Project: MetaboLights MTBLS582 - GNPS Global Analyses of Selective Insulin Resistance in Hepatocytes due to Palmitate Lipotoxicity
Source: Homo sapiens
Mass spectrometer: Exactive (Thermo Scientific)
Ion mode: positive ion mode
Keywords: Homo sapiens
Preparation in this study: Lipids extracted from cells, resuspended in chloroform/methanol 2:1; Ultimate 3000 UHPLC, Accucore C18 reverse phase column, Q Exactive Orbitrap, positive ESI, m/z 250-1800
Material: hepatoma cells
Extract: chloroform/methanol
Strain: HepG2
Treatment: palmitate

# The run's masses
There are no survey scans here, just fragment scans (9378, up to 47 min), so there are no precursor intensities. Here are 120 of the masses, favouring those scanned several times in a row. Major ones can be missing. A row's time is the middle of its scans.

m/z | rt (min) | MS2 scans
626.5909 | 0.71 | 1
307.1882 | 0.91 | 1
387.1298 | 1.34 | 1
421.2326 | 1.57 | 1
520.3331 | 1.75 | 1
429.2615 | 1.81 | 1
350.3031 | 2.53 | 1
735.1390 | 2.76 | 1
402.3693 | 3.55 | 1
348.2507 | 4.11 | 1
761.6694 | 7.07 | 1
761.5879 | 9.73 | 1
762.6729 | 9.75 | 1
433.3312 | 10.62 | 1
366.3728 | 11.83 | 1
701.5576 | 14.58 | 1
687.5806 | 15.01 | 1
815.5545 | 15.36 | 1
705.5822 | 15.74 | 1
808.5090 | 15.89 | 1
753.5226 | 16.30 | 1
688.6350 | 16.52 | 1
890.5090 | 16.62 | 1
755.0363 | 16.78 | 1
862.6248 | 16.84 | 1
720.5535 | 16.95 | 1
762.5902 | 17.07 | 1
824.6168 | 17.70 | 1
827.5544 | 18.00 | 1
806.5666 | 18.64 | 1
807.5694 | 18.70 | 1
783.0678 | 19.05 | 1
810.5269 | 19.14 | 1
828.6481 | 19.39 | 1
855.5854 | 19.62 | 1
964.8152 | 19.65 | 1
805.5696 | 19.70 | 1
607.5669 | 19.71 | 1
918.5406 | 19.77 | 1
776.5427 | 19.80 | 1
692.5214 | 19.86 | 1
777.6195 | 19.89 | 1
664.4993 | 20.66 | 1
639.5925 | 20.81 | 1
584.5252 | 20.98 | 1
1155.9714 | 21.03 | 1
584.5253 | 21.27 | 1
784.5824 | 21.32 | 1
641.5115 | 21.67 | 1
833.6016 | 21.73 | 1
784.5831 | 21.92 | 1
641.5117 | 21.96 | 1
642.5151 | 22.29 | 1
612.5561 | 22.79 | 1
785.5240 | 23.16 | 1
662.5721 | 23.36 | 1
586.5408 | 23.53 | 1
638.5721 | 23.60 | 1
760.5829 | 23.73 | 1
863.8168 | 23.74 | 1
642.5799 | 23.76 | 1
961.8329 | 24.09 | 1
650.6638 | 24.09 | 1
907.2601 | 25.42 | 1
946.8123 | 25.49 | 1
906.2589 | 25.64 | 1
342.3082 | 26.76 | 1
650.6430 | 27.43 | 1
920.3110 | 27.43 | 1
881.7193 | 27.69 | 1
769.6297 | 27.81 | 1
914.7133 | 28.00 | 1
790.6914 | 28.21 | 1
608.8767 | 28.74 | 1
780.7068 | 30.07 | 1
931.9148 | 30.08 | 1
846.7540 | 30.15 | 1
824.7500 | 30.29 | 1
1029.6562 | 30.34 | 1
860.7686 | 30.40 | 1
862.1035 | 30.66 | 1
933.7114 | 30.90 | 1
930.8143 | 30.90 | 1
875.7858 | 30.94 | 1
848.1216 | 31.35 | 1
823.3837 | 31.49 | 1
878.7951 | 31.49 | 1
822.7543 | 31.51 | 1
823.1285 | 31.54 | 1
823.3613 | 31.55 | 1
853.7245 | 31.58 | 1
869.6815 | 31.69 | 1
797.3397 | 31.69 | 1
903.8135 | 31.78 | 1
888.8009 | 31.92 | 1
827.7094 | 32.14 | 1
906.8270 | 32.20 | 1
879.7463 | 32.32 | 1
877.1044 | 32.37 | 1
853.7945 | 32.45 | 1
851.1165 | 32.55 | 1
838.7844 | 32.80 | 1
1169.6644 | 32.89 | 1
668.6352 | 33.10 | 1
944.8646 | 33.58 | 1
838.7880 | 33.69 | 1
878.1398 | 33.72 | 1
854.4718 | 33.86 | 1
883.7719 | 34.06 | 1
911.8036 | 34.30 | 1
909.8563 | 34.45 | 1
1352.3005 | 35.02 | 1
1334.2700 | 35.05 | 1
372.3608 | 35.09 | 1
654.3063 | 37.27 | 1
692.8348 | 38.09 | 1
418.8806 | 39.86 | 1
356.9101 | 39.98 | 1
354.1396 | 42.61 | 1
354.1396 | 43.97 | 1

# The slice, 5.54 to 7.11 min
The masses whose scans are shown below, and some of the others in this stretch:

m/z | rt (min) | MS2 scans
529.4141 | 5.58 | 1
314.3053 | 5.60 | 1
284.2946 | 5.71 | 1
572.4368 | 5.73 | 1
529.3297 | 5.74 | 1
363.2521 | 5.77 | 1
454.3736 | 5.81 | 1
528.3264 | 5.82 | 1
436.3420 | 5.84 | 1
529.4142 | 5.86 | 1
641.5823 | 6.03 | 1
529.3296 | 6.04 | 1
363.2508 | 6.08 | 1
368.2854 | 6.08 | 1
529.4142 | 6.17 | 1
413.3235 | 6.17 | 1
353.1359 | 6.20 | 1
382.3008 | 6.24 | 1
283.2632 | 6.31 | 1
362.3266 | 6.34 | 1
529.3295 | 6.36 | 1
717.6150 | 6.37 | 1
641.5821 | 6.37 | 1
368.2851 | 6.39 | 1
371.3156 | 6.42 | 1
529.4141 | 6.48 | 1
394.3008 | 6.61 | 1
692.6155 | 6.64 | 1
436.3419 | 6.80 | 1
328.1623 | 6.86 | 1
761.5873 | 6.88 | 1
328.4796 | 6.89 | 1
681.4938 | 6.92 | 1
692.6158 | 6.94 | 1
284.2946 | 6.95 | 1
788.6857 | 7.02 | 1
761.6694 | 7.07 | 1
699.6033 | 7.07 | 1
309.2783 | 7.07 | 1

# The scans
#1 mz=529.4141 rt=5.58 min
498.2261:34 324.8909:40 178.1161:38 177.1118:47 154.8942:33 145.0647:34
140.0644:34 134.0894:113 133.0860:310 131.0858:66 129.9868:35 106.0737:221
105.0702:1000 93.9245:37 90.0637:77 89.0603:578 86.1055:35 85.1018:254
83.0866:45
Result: Ion C26H58NO9+, likely [M+NH4]+ of C26H54O9; structure open. Class: Organooxygen compounds. The selected precursor is its M+1 isotope peak.

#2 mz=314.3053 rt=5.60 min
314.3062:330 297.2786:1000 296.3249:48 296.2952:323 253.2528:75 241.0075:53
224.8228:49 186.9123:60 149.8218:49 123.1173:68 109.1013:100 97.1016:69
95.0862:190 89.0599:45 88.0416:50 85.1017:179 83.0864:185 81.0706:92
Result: [M+H]+ of Heptadecanoyl Ethanolamide (C19H39NO2); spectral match. CCCCCCCCCCCCCCCCC(=O)NCCO Chain, branch and double-bond positions are not determined.
Fragment ions:
81.0706 = C6H9+
83.0864 = C6H11+
85.1017 = C6H13+
95.0862 = C7H11+
97.1016 = C7H13+
109.1013 = C8H13+
123.1173 = C9H15+
253.2528 = C17H33O+ (loss of C2H7NO)
296.2952 = C19H38NO+ (loss of H2O)
314.3062 = C19H40NO2+ (precursor)

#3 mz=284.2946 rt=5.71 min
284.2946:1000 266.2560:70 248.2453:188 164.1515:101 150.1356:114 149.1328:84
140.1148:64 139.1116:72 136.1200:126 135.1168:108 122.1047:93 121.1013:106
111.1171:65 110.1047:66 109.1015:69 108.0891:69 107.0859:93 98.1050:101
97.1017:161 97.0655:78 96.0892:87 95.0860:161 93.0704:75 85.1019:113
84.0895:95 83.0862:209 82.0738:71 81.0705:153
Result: The ion is C18H38NO+.

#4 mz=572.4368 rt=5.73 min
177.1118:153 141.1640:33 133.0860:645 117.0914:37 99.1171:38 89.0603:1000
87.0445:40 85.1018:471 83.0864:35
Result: [M+NH4]+ of C28H58O10; a weak lead is CCCCCCCCCCOCCOCCOCCOCCOCCOCCOCCOCCOCCO or something close to it. Class: Organooxygen compounds.
Fragment ions:
85.1018 = C6H13+
89.0603 = C4H9O2+
133.0860 = C6H13O3+
Chance of each structure for C28H58O10 [M+NH4]+:
CCCCCCCCCCOCCOCCOCCOCCOCCOCCOCCOCCOCCO: 32%
CC(C)CCCCCCCOCCOCCOCCOCCOCCOCCOCCOCCOCCO: 4%
something else: 64%

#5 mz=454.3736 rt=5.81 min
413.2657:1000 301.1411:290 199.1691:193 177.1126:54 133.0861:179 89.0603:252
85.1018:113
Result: Small ions: 133.0861 C6H13O3+, 89.0603 C4H9O2+, 85.1018 C6H13+. Commonly read as 133.0861 (polyethylene glycol unit), 89.0603 (polyethylene glycol unit), though other structures fit. No formula scored well. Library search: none.

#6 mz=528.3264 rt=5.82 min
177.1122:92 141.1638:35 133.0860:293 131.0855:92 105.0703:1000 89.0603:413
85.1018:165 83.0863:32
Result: Small ions: 105.0703 C8H9+, 89.0603 C4H9O2+, 85.1018 C6H13+. Commonly read as 89.0603 (polyethylene glycol unit), though other structures fit. No formula scored well. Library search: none.

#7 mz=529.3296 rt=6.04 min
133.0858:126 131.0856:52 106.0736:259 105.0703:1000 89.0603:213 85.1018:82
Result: Small ions: 131.0856 C10H11+, 105.0703 C8H9+, 89.0603 C4H9O2+, 85.1018 C6H13+. Commonly read as 89.0603 (polyethylene glycol unit), though other structures fit. Ranked ion formulas (unconfirmed): C27H49N2O6S+ 0.13. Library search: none.

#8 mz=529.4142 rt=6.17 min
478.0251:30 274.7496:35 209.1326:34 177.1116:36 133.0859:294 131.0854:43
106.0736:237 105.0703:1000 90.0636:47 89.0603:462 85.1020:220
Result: Ion C26H58NO9+, likely [M+NH4]+ of C26H54O9; structure open. Class: Organooxygen compounds. The selected precursor is its M+1 isotope peak.

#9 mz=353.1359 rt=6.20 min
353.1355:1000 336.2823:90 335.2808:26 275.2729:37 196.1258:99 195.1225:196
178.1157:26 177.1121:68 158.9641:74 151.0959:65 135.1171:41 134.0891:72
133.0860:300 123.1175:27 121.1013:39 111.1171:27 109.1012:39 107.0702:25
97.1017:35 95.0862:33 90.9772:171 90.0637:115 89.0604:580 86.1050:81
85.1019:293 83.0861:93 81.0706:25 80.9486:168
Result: Small ions: 135.1171 C10H15+, 133.0860 C6H13O3+, 121.1013 C9H13+, 109.1012 C8H13+, 97.1017 C7H13+, 95.0862 C7H11+, 89.0604 C4H9O2+, 85.1019 C6H13+, 83.0861 C6H11+. Commonly read as 133.0860 (polyethylene glycol unit), 89.0604 (polyethylene glycol unit), though other structures fit. No formula scored well. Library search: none.

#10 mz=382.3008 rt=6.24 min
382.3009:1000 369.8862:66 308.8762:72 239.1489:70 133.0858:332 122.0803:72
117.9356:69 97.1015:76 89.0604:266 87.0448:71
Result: Small ions: 97.1015 C7H13+, 89.0604 C4H9O2+, 87.0448 C4H7O2+. Commonly read as 89.0604 (polyethylene glycol unit), though other structures fit. No formula scored well. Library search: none.

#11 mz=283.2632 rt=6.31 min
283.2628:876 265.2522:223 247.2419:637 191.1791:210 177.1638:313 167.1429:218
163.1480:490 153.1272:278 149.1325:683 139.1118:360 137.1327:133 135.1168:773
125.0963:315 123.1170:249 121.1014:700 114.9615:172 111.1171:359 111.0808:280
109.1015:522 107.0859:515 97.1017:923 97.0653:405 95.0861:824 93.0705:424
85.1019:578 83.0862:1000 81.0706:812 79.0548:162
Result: C18H34O2, [M+H]+: FA 18:1 or an isomer (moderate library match). Compound class: fatty acid.
Fragment ions:
79.0548 = C6H7+
81.0706 = C6H9+
83.0862 = C6H11+
85.1019 = C6H13+
93.0705 = C7H9+
95.0861 = C7H11+
97.0653 = C6H9O+
97.1017 = C7H13+
107.0859 = C8H11+
109.1015 = C8H13+
111.0808 = C7H11O+
111.1171 = C8H15+
121.1014 = C9H13+
123.1170 = C9H15+
125.0963 = C8H13O+
135.1168 = C10H15+
137.1327 = C10H17+
139.1118 = C9H15O+
149.1325 = C11H17+
167.1429 = C11H19O+
283.2628 = C18H35O2+ (precursor)

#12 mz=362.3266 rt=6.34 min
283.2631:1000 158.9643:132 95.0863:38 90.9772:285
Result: Best ion formula, uncertain: C20H44NO4+.

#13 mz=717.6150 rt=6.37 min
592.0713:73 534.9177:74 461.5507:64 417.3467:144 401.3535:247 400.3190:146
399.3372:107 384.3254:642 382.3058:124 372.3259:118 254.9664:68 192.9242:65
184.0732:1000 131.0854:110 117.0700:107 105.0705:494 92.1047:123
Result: Small ions: 117.0700 C9H9+, 105.0705 C8H9+. No formula scored well. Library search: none.

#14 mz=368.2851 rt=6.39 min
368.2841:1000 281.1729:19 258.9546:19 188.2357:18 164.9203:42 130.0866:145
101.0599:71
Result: Small ions: 130.0866 C6H12NO2+, 101.0599 C5H9O2+. No formula scored well. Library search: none.

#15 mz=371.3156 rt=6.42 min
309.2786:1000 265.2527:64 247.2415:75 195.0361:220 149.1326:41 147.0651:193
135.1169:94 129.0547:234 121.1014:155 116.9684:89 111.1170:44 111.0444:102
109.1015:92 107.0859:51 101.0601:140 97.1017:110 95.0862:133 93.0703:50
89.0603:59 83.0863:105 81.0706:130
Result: The ion is C22H43O4+. Class: Fatty Acyls.
Fragment ions:
81.0706 = C6H9+
83.0863 = C6H11+
93.0703 = C7H9+
95.0862 = C7H11+
97.1017 = C7H13+
101.0601 = C5H9O2+
107.0859 = C8H11+
109.1015 = C8H13+
111.0444 = C6H7O2+
111.1170 = C8H15+
121.1014 = C9H13+
129.0547 = C6H9O3+
135.1169 = C10H15+
147.0651 = C6H11O4+
149.1326 = C11H17+
265.2527 = C18H33O+

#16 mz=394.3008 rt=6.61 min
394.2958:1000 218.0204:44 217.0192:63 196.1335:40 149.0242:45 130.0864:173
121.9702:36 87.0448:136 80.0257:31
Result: Small ions: 130.0864 C6H12NO2+, 87.0448 C4H7O2+. No formula scored well. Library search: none.

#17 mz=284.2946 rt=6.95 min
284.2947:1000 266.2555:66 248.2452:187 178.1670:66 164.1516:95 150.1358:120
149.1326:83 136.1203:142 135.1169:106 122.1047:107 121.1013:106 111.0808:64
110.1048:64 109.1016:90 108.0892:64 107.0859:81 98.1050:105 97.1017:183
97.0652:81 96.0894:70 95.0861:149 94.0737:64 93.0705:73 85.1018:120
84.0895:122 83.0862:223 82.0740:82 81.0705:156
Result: The ion is C18H38NO+.

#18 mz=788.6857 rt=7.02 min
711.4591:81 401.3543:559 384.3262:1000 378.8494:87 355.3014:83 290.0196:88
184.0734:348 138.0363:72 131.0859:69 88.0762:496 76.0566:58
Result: Small ions: 131.0859 C10H11+, 88.0762 C4H10NO+. No formula scored well. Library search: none.

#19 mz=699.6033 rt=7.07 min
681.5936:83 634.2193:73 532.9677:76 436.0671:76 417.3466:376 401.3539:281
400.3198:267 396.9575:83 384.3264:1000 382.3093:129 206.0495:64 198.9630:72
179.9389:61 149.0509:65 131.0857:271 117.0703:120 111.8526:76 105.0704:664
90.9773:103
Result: Small ions: 131.0857 C10H11+, 117.0703 C9H9+, 105.0704 C8H9+. No formula scored well. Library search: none.

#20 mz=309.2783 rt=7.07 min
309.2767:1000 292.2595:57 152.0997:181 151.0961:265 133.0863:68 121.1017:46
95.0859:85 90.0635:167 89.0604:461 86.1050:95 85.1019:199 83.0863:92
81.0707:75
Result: Small ions: 121.1017 C9H13+, 95.0859 C7H11+, 89.0604 C4H9O2+, 85.1019 C6H13+, 83.0863 C6H11+, 81.0707 C6H9+. Commonly read as 89.0604 (polyethylene glycol unit), though other structures fit. No formula scored well. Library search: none.

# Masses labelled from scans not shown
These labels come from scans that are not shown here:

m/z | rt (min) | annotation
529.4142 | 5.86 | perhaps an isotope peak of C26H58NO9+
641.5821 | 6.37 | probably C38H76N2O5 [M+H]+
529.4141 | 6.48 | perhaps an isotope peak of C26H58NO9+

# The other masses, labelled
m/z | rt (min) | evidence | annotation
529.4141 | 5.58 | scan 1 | perhaps an isotope peak of C26H58NO9+
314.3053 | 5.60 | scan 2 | putatively Heptadecanoyl Ethanolamide or an isomer, C19H39NO2 [M+H]+
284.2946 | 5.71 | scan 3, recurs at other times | probably C18H38NO+ (perhaps background, or a peak's tail)
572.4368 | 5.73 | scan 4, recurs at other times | tentatively CCCCCCCCCCOCCOCCOCCOCCOCCOCCOCCOCCOCCO or an isomer, C28H58O10 [M+NH4]+, usually a lab contaminant (perhaps background, or a peak's tail)
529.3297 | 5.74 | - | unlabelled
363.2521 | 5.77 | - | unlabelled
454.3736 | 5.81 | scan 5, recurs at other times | unlabelled (perhaps background, or a peak's tail)
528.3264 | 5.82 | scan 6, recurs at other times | unlabelled (perhaps background, or a peak's tail)
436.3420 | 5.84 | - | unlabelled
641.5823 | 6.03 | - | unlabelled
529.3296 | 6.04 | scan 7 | unlabelled
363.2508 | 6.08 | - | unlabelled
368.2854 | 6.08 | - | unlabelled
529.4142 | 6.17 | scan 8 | perhaps an isotope peak of C26H58NO9+
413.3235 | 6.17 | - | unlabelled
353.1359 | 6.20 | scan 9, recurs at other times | unlabelled (perhaps background, or a peak's tail)
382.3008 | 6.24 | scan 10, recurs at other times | unlabelled (perhaps background, or a peak's tail)
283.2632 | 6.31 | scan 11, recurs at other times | tentatively FA 18:1 or an isomer, C18H34O2 [M+H]+ (perhaps background, or a peak's tail)
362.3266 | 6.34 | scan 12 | tentatively C20H44NO4+
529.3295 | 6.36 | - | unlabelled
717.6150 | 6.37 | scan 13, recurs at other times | unlabelled (perhaps background, or a peak's tail)
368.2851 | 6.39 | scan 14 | unlabelled
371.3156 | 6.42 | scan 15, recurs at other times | C22H43O4+ (perhaps background, or a peak's tail)
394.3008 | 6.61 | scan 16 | unlabelled
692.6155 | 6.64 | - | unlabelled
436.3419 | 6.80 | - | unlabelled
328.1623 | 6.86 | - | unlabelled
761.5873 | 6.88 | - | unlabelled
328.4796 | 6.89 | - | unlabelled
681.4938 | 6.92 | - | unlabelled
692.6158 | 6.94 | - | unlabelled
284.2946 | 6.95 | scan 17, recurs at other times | probably C18H38NO+ (perhaps background, or a peak's tail)
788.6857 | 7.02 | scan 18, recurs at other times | unlabelled (perhaps background, or a peak's tail)
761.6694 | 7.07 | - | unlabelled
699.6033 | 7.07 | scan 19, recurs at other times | unlabelled (perhaps background, or a peak's tail)
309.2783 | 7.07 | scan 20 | unlabelled